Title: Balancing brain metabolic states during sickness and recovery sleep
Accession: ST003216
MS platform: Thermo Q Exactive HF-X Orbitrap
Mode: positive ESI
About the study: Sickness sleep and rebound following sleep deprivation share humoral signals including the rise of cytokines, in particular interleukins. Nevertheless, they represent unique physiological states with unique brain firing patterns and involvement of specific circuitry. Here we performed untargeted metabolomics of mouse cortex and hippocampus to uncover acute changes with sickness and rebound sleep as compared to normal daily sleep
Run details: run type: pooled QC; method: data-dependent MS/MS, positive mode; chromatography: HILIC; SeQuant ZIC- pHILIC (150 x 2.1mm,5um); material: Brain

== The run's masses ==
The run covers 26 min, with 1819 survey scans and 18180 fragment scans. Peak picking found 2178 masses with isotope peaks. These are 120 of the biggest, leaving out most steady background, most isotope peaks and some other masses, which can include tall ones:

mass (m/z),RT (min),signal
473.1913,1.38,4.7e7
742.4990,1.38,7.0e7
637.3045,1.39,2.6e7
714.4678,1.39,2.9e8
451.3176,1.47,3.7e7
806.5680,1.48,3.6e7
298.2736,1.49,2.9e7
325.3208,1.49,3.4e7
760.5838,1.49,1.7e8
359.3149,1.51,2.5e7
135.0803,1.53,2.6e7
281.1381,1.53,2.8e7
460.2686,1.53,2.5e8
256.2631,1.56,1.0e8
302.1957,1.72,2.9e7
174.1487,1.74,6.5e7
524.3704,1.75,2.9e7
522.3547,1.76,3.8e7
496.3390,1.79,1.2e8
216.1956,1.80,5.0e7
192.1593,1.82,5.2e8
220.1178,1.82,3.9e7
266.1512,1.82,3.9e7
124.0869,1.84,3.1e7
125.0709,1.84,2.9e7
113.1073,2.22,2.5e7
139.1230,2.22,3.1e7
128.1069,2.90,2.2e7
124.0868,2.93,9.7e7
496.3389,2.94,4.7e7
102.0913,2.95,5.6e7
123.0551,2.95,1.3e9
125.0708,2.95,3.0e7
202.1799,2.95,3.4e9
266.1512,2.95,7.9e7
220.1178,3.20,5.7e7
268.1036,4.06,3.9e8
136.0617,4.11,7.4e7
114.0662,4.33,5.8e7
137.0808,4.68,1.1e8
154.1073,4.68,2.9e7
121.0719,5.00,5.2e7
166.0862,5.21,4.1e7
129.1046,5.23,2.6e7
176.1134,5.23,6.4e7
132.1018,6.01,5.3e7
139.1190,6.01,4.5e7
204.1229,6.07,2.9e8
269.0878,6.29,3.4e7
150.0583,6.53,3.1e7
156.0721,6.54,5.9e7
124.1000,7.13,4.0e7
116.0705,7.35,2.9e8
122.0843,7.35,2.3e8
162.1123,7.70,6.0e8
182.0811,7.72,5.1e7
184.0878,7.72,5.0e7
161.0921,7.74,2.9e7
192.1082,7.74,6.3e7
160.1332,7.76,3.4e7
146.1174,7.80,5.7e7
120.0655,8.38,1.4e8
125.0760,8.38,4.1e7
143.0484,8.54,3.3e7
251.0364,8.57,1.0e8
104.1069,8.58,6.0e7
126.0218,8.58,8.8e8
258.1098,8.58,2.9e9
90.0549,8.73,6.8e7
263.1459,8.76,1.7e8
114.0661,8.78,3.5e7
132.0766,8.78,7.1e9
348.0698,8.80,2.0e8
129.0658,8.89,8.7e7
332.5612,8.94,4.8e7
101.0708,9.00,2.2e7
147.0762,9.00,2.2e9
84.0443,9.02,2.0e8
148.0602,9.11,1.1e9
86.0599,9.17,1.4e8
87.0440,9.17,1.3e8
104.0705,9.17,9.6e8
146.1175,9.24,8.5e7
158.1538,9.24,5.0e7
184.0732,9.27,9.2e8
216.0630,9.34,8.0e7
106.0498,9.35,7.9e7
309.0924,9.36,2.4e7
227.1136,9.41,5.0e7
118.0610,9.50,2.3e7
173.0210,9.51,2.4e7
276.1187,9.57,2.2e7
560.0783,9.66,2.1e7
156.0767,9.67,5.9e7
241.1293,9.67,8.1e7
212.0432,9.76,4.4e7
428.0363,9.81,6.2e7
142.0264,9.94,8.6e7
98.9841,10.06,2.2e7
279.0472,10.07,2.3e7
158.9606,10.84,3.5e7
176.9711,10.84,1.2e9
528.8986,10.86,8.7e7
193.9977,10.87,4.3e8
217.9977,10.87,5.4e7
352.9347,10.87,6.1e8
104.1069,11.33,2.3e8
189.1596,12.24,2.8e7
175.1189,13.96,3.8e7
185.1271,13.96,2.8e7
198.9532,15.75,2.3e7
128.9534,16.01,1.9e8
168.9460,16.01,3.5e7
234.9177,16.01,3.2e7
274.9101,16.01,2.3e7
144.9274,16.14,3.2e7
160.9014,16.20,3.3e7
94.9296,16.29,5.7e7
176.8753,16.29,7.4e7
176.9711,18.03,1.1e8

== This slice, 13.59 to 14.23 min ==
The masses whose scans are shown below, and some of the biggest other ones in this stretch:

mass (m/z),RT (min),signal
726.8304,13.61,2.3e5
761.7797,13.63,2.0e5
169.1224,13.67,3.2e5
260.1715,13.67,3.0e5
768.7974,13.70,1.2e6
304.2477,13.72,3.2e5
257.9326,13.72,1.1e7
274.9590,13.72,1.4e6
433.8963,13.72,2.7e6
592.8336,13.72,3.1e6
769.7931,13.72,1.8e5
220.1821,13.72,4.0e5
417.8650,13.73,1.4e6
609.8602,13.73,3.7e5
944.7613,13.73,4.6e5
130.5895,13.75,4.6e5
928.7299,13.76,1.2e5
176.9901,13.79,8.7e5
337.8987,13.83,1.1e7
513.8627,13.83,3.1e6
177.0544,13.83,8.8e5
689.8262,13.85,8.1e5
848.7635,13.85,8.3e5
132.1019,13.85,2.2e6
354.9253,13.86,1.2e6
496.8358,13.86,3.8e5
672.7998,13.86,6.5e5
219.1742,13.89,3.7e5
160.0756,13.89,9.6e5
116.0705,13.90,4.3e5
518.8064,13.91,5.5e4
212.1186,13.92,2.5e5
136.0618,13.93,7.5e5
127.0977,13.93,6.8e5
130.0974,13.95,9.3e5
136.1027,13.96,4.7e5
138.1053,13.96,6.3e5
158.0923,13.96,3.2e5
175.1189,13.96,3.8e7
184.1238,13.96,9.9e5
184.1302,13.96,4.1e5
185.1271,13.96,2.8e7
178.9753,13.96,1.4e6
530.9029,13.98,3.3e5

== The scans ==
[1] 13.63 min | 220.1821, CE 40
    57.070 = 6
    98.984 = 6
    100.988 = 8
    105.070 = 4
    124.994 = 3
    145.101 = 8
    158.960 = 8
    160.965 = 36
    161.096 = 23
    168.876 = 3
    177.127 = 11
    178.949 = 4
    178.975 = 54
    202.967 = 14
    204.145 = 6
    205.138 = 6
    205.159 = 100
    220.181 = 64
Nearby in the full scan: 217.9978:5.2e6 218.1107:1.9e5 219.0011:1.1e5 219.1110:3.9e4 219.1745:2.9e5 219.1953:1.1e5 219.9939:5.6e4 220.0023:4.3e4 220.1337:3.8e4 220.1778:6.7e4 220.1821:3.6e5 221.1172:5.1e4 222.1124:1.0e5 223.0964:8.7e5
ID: Low-mass fragments fit 145.101 C11H13+, 57.070 C4H9+.

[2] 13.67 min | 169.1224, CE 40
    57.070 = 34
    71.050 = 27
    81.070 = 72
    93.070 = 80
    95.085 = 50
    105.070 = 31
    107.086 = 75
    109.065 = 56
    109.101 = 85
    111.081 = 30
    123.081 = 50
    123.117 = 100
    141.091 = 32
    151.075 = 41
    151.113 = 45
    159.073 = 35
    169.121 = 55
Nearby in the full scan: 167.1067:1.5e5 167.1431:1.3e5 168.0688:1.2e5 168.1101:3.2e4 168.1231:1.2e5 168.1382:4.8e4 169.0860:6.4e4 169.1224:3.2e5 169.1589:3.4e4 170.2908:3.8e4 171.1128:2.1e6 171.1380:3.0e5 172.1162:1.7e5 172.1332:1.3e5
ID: C10H17O2+; most likely C10H16O2 as [M+H]+. No structure assigned. Confidence 0.93.
Assigned peaks: 169.121 C10H17O2+ (precursor); 151.113 C10H15O+; 141.091 C8H13O2+; 123.117 C9H15+; 123.081 C8H11O+; 111.081 C7H11O+; 109.101 C8H13+; 109.065 C7H9O+; 107.086 C8H11+; 105.070 C8H9+; 95.085 C7H11+; 93.070 C7H9+; 81.070 C6H9+; 71.050 C4H7O+; 57.070 C4H9+

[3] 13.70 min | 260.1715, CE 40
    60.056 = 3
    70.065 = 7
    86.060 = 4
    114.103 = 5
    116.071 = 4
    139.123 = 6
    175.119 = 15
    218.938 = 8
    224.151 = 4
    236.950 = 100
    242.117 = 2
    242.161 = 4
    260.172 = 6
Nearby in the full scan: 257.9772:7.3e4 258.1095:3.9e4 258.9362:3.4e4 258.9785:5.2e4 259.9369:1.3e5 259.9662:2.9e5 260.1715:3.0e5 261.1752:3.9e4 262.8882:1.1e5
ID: Low-mass fragments fit 139.123 C8H15N2+, 70.065 C4H8N+. The spectrum may be mixed.

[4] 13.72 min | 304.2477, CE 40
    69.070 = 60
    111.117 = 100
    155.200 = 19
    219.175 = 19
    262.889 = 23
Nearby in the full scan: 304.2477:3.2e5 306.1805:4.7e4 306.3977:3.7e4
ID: Tentatively 2,2,4-Trimethyl-1,3-pentadienol diisobutyrate, CC(C)C(=O)OCC(C)(C)C(OC(=O)C(C)C)C(C)C (C16H30O4, [M+NH4]+). Confidence 0.60.
Assigned peaks: 111.117 C8H15+; 69.070 C5H9+
Structure candidates for C16H30O4 [M+NH4]+, most likely first: 2,2,4-Trimethyl-1,3-pentadienol diisobutyrate, CC(C)C(=O)OCC(C)(C)C(OC(=O)C(C)C)C(C)C, p=0.60; 2,4,4-trimethylpentane-1,3-diyl bis(2-methylpropanoate), CC(C)C(=O)OCC(C)C(OC(=O)C(C)C)C(C)(C)C, p=0.04; none of these, p=0.36

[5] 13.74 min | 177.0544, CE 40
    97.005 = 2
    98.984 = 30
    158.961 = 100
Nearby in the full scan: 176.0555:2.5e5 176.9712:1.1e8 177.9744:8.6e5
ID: Probably not a sample metabolite as such: calcium adduct ion, CaC4H13N2O3+. Confidence 0.64. The spectrum may be mixed.

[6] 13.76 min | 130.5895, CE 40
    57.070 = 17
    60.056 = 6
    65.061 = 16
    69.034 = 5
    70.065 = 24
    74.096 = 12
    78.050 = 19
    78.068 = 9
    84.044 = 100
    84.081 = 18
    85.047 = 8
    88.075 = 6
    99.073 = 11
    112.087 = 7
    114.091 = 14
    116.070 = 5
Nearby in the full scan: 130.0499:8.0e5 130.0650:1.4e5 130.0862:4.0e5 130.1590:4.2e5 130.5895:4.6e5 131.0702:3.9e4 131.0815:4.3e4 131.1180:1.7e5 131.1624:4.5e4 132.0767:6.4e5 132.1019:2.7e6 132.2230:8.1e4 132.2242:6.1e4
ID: Unassigned. The spectrum may be mixed.

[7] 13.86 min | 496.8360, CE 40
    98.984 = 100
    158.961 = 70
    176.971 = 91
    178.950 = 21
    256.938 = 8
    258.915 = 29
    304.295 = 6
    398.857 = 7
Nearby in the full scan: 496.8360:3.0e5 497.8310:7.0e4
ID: Reads as inorganic or metal-containing ion. Confidence 0.65.

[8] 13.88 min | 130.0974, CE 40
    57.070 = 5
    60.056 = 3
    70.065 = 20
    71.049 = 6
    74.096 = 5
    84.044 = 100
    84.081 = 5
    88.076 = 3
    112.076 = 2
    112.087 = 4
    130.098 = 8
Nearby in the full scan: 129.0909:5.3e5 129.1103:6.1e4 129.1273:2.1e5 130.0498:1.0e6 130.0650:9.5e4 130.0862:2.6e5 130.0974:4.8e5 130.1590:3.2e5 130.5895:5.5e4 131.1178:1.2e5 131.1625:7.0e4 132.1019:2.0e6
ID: Composition C5H12N3O+; not identified further. Confidence 0.98.
Assigned peaks: 130.098 C5H12N3O+ (precursor); 112.087 C5H10N3+; 84.044 C4H6NO+; 74.096 C4H12N+; 71.049 C4H7O+; 70.065 C4H8N+; 57.070 C4H9+
Structure candidates for C5H11N3O [M+H]+, most likely first: 4-guanidinobutanal, N=C(N)NCCCC=O, p=0.24; 2-hydroxypyrrolidine-1-carboximidamide, N=C(N)N1CCCC1O, p=0.04; none of these, p=0.72

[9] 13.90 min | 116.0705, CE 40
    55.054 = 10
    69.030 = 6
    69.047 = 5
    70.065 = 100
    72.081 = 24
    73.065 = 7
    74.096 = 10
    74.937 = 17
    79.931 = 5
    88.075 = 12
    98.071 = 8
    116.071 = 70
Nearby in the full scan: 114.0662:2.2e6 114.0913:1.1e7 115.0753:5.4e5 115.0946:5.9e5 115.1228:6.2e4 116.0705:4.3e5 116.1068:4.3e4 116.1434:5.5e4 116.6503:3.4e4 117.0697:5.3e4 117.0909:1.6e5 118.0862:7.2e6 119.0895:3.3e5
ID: [M+H]+ of C5H9NO2; probably Proline, O=C(O)C1CCCN1 or a near isomer. Confidence 0.77. Likely class: Carboxylic acids and derivatives.
Assigned peaks: 116.071 C5H10NO2+ (precursor); 88.075 C4H10NO+; 73.065 C4H9O+; 72.081 C4H10N+; 70.065 C4H8N+; 55.054 C4H7+
Structure candidates for C5H9NO2 [M+H]+, most likely first: Proline, O=C(O)C1CCCN1, p=0.39; 2-(prop-1-enylamino)acetic acid, CC=CNCC(=O)O, p=0.03; none of these, p=0.58

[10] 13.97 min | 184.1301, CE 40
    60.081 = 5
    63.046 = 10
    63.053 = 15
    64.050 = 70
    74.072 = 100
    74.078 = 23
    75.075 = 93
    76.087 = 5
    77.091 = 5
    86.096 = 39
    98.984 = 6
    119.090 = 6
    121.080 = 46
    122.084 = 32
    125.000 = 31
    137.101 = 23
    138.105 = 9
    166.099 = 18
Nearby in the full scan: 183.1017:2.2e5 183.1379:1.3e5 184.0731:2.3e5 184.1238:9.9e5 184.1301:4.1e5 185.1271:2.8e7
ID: Low-mass fragments fit 86.096 C5H12N+, 60.081 C3H10N+. The spectrum may be mixed.

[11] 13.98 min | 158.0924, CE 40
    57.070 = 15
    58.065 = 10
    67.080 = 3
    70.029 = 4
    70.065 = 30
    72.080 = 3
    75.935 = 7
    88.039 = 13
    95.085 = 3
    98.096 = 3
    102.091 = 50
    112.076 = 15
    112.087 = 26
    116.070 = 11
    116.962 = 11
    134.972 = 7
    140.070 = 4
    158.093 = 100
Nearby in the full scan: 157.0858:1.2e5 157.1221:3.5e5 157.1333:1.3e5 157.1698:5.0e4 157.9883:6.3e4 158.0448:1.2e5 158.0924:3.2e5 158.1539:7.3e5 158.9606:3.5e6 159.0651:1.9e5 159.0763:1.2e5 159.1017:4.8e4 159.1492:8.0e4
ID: Composition C6H12N3O2+; not identified further. Confidence 0.90.
Assigned peaks: 158.093 C6H12N3O2+ (precursor); 116.070 C5H10NO2+; 112.087 C5H10N3+; 102.091 C5H12NO+; 88.039 C3H6NO2+; 72.080 C4H10N+; 70.065 C4H8N+; 70.029 C3H4NO+; 58.065 C3H8N+; 57.070 C4H9+

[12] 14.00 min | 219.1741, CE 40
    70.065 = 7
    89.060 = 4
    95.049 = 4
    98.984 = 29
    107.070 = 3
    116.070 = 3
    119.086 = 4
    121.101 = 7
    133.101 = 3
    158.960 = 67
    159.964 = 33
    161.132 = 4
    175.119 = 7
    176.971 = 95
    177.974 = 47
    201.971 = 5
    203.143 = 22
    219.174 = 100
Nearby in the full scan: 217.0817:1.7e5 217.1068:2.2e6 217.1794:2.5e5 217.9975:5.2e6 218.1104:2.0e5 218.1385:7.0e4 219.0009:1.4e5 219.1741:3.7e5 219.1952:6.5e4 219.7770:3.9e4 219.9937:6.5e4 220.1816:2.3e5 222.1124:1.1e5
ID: Tentative composition C15H23O+. Much of the strong signal is not assigned to this ion.

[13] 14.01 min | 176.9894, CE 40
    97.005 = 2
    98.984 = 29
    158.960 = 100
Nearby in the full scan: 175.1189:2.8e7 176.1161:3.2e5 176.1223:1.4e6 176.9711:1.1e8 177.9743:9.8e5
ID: Reads as inorganic or metal-containing ion. Confidence 0.80. The spectrum may be mixed.

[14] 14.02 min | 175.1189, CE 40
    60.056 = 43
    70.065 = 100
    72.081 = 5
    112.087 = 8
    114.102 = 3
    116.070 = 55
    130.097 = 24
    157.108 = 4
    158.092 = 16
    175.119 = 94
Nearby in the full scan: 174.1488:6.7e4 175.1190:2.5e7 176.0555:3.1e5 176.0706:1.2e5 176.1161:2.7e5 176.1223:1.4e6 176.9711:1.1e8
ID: [M+H]+, C6H14N4O2, N=C(N)NCCCC(N)C(=O)O, Arginine [level 2].
Assigned peaks: 175.119 C6H15N4O2+ (precursor); 158.092 C6H12N3O2+; 157.108 C6H13N4O+; 130.097 C5H12N3O+; 116.070 C5H10NO2+ from *CCCC(N)C(=O)O; 114.102 C5H12N3+; 112.087 C5H10N3+; 72.081 C4H10N+; 70.065 C4H8N+

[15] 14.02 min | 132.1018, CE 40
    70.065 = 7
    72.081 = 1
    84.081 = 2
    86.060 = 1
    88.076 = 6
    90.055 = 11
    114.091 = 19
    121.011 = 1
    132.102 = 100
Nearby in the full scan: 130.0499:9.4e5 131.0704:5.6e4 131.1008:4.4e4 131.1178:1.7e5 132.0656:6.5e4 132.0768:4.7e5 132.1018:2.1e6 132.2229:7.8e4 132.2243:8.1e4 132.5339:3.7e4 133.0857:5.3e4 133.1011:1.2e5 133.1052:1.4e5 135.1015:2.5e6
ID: Tentatively 4-(2-Hydroxyethyl)morpholine, OCCN1CCOCC1 or a related isomer (C6H13NO2, [M+H]+). Confidence 0.53.
Assigned peaks: 132.102 C6H14NO2+ (precursor); 114.091 C6H12NO+; 90.055 C3H8NO2+; 88.076 C4H10NO+; 86.060 C4H8NO+; 84.081 C5H10N+; 70.065 C4H8N+

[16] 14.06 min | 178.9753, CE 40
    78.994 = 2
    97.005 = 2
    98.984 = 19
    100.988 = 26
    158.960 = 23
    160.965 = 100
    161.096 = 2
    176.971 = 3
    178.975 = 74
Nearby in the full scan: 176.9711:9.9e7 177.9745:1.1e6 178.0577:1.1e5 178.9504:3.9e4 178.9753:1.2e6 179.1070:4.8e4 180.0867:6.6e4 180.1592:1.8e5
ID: Reads as inorganic or metal-containing ion. Confidence 0.80.

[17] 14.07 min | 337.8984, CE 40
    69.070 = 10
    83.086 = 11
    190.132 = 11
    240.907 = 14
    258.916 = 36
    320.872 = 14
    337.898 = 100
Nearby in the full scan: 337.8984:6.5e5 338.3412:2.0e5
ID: Reads as inorganic or metal-containing ion. Confidence 0.80.

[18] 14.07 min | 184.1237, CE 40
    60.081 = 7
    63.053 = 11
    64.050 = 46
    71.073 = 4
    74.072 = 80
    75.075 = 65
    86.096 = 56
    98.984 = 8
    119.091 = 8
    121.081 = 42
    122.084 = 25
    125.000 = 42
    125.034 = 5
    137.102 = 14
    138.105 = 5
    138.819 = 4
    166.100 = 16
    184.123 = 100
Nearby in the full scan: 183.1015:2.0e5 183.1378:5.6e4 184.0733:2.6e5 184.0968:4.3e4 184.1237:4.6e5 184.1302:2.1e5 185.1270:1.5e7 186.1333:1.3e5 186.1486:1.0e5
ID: Unknown. The spectrum may be mixed.

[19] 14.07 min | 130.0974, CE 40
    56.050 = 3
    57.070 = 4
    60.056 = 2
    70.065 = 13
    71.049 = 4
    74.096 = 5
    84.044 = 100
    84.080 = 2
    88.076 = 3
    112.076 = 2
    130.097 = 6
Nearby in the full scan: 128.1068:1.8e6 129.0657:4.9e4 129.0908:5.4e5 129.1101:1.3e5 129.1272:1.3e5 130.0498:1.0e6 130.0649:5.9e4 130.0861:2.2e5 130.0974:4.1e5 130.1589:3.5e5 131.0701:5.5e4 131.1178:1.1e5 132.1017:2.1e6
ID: Comes out with scan 14, which has this ion among its fragments, so it may be a piece broken off in the ion source. Without that clue: Composition C5H12N3O+; not identified further. May be an in-source fragment. Confidence 1.00.
Assigned peaks: 130.097 C5H12N3O+ (precursor); 84.044 C4H6NO+; 74.096 C4H12N+; 71.049 C4H7O+; 70.065 C4H8N+; 57.070 C4H9+

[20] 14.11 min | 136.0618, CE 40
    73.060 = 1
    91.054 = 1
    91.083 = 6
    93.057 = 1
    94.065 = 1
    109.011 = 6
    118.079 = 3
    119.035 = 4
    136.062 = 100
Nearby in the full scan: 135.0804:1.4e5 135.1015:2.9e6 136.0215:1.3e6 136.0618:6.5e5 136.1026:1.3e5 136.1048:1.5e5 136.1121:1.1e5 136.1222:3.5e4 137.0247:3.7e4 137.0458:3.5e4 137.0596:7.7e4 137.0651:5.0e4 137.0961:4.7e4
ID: Composition C5H6N5+; not identified further. The spectrum may be mixed.

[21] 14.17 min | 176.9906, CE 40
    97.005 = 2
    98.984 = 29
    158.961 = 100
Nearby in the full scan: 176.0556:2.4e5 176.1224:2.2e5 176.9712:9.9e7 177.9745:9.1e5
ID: Reads as inorganic or metal-containing ion. Confidence 0.80. The spectrum may be mixed.

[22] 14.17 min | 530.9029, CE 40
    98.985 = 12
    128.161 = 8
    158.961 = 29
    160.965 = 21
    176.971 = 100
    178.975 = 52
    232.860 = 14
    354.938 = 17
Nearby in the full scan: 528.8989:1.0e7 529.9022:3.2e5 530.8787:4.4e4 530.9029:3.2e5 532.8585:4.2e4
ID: Reads as inorganic or metal-containing ion. Confidence 0.80.

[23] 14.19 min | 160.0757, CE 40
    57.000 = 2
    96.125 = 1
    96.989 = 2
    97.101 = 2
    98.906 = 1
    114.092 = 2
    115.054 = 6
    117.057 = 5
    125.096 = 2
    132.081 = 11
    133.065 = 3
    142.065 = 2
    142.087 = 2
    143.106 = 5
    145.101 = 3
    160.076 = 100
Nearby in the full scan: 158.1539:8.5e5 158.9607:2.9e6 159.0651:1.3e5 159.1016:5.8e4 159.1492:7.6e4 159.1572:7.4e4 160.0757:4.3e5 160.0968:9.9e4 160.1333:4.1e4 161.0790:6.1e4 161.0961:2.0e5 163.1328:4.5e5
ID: Composition C10H10NO+; not identified further. Confidence 0.99.
Assigned peaks: 160.076 C10H10NO+ (precursor); 142.065 C10H8N+; 133.065 C9H9O+; 132.081 C9H10N+; 117.057 C8H7N+•; 115.054 C9H7+

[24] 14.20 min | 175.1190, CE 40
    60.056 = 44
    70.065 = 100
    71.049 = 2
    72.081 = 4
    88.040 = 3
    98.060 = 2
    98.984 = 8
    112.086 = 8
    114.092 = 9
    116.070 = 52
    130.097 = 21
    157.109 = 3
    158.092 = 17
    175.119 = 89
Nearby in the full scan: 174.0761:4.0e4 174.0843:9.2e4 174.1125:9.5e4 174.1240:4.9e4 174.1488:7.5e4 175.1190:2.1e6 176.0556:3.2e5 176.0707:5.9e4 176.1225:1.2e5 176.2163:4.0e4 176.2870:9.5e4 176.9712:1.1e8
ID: Level 2: Arginine | C6H14N4O2 | [M+H]+ | N=C(N)NCCCC(N)C(=O)O.
Assigned peaks: 175.119 C6H15N4O2+ (precursor); 158.092 C6H12N3O2+; 157.109 C6H13N4O+; 130.097 C5H12N3O+; 116.070 C5H10NO2+ from *CCCC(N)C(=O)O; 112.086 C5H10N3+; 98.060 C5H8NO+; 72.081 C4H10N+; 71.049 C4H7O+; 70.065 C4H8N+

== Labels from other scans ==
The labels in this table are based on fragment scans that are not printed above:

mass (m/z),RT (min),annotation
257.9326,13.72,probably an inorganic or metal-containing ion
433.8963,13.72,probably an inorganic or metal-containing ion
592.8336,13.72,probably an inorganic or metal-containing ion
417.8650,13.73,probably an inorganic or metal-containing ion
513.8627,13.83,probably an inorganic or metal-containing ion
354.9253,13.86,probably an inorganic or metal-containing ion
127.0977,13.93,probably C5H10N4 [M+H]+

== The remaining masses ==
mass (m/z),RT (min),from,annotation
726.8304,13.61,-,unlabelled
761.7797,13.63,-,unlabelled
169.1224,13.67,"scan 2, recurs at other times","probably C10H16O2 [M+H]+ (perhaps background, or a peak's tail)"
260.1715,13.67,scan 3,unlabelled
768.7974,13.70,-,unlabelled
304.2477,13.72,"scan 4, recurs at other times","tentatively 2,2,4-Trimethyl-1,3-pentadienol diisobutyrate, C16H30O4 [M+NH4]+, usually a lab contaminant (perhaps background, or a peak's tail)"
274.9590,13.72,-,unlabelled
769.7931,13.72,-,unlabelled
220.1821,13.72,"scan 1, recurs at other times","unlabelled (perhaps background, or a peak's tail)"
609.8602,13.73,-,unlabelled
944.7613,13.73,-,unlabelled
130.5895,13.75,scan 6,unlabelled
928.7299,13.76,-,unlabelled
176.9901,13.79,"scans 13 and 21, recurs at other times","probably an inorganic or metal-containing ion (perhaps background, or a peak's tail)"
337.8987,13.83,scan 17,probably an inorganic or metal-containing ion
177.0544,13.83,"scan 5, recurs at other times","probably a calcium adduct ion (perhaps background, or a peak's tail)"
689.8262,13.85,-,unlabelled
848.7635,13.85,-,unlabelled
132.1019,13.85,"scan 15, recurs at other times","tentatively 4-(2-Hydroxyethyl)morpholine or an isomer, C6H13NO2 [M+H]+, usually a lab contaminant (perhaps background, or a peak's tail)"
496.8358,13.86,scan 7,probably an inorganic or metal-containing ion
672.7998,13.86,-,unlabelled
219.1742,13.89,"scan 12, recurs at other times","tentatively C15H23O+ (the spectrum may be mixed) (perhaps background, or a peak's tail)"
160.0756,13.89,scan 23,C10H10NO+
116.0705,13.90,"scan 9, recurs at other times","likely Proline or an isomer, C5H9NO2 [M+H]+ (perhaps background, or a peak's tail)"
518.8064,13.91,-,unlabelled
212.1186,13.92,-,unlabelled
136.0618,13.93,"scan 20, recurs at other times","probably C5H6N5+ (the spectrum may be mixed) (perhaps background, or a peak's tail)"
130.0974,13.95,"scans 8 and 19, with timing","C5H12N3O+, probably an in-source fragment of the molecule that gives 175.1189 (putatively Arginine)"
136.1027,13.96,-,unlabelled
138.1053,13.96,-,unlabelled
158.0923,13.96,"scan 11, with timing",probably [M+H-NH3]+ of the molecule that gives 175.1189 (putatively Arginine)
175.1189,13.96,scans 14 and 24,"putatively Arginine, C6H14N4O2 [M+H]+"
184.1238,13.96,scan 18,unlabelled
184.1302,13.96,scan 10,unlabelled
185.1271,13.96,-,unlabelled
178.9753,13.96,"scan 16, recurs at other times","probably an inorganic or metal-containing ion (perhaps background, or a peak's tail)"
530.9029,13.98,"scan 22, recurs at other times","probably an inorganic or metal-containing ion (perhaps background, or a peak's tail)"

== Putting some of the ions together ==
- At 13.96 min, 3 masses probably come from one molecule, putatively Arginine (C6H14N4O2): 175.1189 [M+H]+, 158.0923 [M+H-NH3]+ and 130.0974 fragment.